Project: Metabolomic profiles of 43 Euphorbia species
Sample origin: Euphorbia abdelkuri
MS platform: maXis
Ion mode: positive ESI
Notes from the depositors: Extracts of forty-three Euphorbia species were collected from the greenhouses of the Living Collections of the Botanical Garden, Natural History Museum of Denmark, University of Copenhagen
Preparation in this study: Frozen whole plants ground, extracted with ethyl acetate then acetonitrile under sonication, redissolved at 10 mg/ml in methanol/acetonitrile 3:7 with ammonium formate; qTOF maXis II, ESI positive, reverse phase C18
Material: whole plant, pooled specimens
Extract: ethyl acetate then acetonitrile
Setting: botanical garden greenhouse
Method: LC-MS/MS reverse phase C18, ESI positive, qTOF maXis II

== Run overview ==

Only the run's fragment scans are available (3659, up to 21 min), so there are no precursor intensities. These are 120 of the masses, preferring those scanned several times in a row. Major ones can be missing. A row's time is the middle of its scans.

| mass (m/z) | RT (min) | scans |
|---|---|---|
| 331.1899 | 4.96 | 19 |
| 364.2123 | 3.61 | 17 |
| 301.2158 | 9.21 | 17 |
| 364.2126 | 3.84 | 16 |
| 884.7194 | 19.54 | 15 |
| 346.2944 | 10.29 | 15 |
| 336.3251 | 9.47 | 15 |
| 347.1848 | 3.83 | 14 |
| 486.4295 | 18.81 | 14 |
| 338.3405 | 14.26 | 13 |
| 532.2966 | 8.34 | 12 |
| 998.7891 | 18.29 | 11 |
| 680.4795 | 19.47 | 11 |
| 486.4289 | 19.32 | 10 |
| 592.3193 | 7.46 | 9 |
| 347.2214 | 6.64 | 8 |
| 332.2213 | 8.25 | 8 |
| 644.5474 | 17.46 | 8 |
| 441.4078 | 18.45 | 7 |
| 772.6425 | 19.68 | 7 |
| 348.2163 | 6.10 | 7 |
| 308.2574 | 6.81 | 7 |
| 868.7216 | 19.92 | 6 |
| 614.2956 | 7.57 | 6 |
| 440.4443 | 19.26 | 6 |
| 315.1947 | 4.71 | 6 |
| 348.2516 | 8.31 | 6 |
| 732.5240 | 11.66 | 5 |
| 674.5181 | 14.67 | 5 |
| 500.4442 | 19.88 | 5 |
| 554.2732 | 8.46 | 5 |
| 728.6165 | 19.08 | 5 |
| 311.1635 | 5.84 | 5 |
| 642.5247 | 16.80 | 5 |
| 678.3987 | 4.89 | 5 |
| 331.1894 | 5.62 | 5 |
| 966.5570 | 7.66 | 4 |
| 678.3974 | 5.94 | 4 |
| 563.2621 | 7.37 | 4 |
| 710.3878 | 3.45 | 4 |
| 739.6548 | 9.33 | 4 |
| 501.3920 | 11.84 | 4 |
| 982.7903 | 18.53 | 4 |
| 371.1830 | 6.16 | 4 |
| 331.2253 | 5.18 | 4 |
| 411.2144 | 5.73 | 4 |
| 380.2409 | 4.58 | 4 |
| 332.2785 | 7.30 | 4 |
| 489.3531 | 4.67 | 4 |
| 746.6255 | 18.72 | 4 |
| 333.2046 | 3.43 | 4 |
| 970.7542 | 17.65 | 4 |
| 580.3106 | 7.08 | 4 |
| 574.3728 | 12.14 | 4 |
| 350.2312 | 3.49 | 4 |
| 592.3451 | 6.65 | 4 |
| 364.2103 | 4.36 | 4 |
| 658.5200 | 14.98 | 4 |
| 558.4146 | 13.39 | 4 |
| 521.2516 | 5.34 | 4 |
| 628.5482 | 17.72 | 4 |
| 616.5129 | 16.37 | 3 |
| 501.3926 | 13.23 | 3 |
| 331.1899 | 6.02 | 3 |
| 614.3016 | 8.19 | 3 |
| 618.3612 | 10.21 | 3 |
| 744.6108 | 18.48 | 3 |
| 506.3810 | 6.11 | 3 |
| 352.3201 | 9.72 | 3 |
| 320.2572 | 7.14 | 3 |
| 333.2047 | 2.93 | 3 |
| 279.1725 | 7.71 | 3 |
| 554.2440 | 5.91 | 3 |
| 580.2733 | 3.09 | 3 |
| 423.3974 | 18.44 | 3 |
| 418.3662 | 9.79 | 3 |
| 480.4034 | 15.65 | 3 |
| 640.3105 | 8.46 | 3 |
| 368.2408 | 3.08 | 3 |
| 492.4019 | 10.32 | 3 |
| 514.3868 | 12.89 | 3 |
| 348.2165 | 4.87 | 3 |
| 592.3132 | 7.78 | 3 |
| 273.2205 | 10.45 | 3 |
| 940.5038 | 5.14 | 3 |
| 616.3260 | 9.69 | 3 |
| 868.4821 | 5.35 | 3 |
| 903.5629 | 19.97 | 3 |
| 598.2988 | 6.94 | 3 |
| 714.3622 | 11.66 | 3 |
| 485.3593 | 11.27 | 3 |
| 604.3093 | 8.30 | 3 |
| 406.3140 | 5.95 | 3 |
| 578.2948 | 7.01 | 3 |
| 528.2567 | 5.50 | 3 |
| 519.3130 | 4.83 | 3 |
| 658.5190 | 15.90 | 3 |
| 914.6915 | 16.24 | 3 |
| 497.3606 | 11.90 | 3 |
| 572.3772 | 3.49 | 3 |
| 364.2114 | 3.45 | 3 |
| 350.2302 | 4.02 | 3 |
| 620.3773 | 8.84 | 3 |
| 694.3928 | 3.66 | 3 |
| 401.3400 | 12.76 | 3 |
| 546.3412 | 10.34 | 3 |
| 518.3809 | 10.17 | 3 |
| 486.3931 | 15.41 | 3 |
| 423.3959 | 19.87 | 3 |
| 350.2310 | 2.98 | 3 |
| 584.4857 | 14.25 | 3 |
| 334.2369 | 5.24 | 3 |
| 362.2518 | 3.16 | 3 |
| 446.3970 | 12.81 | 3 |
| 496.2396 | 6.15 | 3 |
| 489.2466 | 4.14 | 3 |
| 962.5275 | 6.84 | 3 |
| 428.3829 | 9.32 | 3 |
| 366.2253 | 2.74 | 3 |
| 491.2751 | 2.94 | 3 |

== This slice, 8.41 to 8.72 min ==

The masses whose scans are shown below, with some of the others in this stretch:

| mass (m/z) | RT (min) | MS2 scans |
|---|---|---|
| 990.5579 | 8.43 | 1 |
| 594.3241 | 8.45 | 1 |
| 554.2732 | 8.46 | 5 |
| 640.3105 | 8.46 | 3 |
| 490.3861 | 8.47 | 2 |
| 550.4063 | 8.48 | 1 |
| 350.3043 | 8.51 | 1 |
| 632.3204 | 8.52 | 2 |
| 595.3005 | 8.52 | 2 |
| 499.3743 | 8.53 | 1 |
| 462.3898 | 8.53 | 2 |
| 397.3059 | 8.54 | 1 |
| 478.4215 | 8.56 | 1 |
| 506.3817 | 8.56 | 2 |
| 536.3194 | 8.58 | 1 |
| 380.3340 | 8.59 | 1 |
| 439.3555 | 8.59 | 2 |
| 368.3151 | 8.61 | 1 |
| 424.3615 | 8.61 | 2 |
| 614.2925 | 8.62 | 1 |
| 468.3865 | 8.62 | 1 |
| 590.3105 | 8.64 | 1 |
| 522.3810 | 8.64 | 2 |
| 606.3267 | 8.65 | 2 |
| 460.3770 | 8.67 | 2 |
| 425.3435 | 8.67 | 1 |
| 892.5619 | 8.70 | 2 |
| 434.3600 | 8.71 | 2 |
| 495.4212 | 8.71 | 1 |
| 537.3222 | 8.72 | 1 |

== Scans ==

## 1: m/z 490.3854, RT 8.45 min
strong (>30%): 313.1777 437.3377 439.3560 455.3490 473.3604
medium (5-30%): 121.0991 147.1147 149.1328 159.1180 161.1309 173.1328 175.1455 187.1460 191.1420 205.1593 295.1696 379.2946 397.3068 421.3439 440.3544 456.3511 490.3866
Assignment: Mass differences fit H2O + NH3 to 455.3490. Ion formula C30H52NO4+; adduct and structure open. A better scan would help confirm this.

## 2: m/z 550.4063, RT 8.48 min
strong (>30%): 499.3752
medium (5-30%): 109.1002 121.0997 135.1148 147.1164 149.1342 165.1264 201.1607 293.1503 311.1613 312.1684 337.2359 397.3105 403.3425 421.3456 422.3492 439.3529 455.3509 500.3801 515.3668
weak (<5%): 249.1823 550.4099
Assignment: Peaks explained: 455.3509 C30H47O3+, 439.3529 C30H47O2+, 421.3456 C30H45O+, 337.2359 C20H33O4+. Ion C32H56NO6+, likely [M+NH4]+ of C32H52O6; structure open.

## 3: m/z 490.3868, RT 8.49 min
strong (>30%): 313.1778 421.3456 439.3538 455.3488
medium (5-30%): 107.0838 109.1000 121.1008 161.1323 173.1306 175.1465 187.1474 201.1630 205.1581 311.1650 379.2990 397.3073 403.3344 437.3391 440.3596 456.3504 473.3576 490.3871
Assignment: Mass differences fit H2O + NH3 to 455.3488. Fragment formulas: 473.3576 C30H49O4+, 455.3488 C30H47O3+, 437.3391 C30H45O2+, 397.3073 C27H41O2+, 175.1465 C13H19+, 109.1000 C8H13+. Ion formula C30H52NO4+; adduct and structure open.

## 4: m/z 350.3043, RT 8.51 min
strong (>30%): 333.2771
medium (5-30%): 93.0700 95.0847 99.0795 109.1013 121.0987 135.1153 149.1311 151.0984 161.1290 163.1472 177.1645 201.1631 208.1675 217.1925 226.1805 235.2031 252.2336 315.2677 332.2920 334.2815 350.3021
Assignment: Fragment formulas: 333.2771 C22H37O2+, 332.2920 C22H38NO+, 235.2031 C16H27O+, 135.1153 C10H15+, 109.1013 C8H13+, 99.0795 C6H11O+. Ion formula C22H40NO2+; adduct and structure open.

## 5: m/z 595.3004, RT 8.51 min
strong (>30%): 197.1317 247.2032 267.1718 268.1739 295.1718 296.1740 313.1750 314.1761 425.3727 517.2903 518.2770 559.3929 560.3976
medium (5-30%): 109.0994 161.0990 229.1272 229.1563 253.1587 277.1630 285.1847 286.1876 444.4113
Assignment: No annotation.

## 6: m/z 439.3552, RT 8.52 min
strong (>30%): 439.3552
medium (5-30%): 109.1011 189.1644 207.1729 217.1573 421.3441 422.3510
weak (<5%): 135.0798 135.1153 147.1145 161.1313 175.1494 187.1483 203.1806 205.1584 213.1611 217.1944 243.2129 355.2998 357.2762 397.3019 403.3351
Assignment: Ion formula C30H47O2+; adduct and structure open.

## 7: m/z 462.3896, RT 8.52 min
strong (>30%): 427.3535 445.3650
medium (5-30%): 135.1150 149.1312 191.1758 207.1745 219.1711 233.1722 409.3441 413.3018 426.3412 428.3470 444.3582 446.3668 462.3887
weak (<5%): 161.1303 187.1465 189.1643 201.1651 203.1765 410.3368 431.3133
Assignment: Mass differences fit H2O + NH3 to 427.3535. Formula candidates: C29H52NO3+, score 0.53. If C29H52NO3+: peaks explained: 445.3650 C29H49O3+, 427.3535 C29H47O2+, 409.3441 C29H45O+.

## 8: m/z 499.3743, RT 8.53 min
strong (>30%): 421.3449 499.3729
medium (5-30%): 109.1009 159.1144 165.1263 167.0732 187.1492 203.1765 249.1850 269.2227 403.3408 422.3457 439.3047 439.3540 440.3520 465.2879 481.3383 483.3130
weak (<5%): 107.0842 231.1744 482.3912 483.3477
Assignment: Mass differences fit C2H4O2 to 439.3540. Best ion formula, uncertain: C32H51O4+.

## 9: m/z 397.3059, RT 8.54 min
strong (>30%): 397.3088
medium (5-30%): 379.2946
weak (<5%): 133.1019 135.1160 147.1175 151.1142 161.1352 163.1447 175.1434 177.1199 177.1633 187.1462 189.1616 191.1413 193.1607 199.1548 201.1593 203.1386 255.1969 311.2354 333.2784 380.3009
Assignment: Mass differences fit H2O to 379.2946. Fragments with one fitting formula: 135.1160 C10H15+. Formula candidates: C22H41N2O4+, score 0.24; C25H42NaO2+, score 0.09.

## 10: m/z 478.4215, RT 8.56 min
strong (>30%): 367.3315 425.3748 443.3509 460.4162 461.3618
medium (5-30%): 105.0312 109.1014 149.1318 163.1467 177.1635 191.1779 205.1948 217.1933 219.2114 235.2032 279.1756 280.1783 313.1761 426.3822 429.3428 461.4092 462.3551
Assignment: Fragments with one fitting formula: 163.1467 C12H19+.

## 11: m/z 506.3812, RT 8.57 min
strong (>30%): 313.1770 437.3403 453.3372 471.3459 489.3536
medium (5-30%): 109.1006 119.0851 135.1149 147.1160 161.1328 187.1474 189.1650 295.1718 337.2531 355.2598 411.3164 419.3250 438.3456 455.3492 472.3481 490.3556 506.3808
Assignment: Mass differences fit NH3 to 489.3536. Best ion formula, uncertain: C30H52NO5+.

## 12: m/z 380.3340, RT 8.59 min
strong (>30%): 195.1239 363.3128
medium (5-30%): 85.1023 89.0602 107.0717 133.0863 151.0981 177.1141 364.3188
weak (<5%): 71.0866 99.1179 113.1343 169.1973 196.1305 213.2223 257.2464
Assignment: Best ion formula, uncertain: C20H46NO5+. A better scan would help confirm this.

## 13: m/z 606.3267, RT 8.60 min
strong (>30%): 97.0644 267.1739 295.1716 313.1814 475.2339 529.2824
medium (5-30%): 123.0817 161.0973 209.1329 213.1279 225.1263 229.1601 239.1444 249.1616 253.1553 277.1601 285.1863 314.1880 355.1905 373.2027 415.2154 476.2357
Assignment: Assigned ions: 373.2027 C15H33O10+, 314.1880 C23H24N+, 97.0644 C6H9O+. Ion formula C32H48NO10+; adduct and structure open.

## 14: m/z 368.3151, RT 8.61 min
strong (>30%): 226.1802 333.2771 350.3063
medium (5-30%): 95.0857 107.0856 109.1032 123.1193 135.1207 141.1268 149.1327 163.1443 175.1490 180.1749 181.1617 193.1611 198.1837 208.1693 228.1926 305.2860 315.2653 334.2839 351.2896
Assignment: Mass differences fit H2O + NH3 to 333.2771. Best ion formula, uncertain: C22H42NO3+. The call may need more than this one scan.

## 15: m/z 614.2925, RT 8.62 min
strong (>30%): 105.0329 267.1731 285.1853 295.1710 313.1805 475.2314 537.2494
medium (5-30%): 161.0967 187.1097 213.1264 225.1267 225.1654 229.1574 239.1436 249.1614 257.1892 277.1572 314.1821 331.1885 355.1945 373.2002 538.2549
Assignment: Peaks explained: 373.2002 C22H29O5+, 267.1731 C19H23O+, 225.1267 C16H17O+, 105.0329 C7H5O+. Ion formula C33H44NO10+; adduct and structure open.

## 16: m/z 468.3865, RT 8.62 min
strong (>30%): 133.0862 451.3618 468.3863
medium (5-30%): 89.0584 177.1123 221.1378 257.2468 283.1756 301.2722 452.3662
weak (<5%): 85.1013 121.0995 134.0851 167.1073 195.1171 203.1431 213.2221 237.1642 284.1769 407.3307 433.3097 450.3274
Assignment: Best ion formula, uncertain: C24H54NO7+. The call may need more than this one scan.

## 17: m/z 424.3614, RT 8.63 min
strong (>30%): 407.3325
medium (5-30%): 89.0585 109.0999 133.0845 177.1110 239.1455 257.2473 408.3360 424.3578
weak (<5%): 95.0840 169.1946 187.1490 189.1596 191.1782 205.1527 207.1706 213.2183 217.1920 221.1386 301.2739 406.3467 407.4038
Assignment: Fragment formulas: 407.3325 C22H47O6+, 169.1946 C12H25+, 109.0999 C8H13+. Likely Laureth-5, CCCCCCCCCCCCOCCOCCOCCOCCOCCO or a close isomer (C22H46O6, [M+NH4]+). Class: Organooxygen compounds.

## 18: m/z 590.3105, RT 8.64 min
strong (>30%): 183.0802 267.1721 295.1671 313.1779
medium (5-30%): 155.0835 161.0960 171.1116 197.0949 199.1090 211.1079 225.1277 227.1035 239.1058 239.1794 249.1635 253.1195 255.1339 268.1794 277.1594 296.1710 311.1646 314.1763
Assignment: Not annotated.

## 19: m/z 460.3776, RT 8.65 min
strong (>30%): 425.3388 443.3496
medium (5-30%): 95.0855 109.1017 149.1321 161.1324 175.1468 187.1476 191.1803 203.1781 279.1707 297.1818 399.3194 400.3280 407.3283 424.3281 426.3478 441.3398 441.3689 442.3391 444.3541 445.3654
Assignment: Ion C29H50NO3+, likely [M+NH4]+ of C29H46O3; structure open.

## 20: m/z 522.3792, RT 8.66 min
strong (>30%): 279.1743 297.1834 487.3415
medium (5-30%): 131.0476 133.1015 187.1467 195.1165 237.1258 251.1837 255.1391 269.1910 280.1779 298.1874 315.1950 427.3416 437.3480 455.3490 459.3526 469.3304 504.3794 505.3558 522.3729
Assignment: Mass differences fit H2O + NH3 to 487.3415.

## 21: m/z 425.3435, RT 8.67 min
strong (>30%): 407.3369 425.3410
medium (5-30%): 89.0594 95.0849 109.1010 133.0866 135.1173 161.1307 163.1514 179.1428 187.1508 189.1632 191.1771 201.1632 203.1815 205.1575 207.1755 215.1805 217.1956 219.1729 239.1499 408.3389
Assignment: Fragments with one fitting formula: 161.1307 C12H17+, 109.1010 C8H13+, 95.0849 C7H11+, 89.0594 C4H9O2+. Possible markers: 89.0594 (polyethylene glycol unit).

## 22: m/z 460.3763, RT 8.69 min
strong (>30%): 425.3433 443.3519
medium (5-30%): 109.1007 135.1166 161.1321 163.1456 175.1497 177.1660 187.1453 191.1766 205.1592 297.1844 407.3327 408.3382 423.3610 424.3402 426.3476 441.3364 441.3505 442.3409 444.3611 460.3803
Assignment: Ion formula C29H50NO3+; adduct and structure open. A better scan would help confirm this.

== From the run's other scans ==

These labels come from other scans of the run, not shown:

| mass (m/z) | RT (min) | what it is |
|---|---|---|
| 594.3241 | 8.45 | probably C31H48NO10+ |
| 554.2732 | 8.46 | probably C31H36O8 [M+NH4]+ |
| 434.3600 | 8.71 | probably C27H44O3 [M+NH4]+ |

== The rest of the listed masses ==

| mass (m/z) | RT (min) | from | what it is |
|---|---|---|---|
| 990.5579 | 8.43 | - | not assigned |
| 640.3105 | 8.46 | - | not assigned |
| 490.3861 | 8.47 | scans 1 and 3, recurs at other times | probably C30H52NO4+ (perhaps background, or a peak's tail) |
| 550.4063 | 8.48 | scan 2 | probably C32H52O6 [M+NH4]+ |
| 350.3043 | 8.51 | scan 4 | C22H40NO2+ |
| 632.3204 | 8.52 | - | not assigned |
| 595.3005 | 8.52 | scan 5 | not assigned |
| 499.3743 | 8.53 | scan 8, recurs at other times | tentatively C32H51O4+ (perhaps background, or a peak's tail) |
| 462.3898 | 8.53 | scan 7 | not assigned |
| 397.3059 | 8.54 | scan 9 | not assigned |
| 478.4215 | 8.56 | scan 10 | not assigned |
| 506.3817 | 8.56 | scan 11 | tentatively C30H52NO5+ |
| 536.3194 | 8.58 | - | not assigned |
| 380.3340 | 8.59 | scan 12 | tentatively C20H46NO5+ |
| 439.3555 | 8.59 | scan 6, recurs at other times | C30H47O2+ (perhaps background, or a peak's tail) |
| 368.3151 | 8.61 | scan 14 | tentatively C22H42NO3+ |
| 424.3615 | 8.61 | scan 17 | likely Laureth-5 or an isomer, C22H46O6 [M+NH4]+, usually a lab contaminant |
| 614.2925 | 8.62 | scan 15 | C33H44NO10+ |
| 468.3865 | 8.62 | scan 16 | tentatively C24H54NO7+ |
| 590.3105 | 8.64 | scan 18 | not assigned |
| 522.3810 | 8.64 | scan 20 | not assigned |
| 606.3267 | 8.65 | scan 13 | C32H48NO10+ |
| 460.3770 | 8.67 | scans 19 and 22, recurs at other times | probably C29H46O3 [M+NH4]+ (perhaps background, or a peak's tail) |
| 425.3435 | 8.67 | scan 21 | not assigned |
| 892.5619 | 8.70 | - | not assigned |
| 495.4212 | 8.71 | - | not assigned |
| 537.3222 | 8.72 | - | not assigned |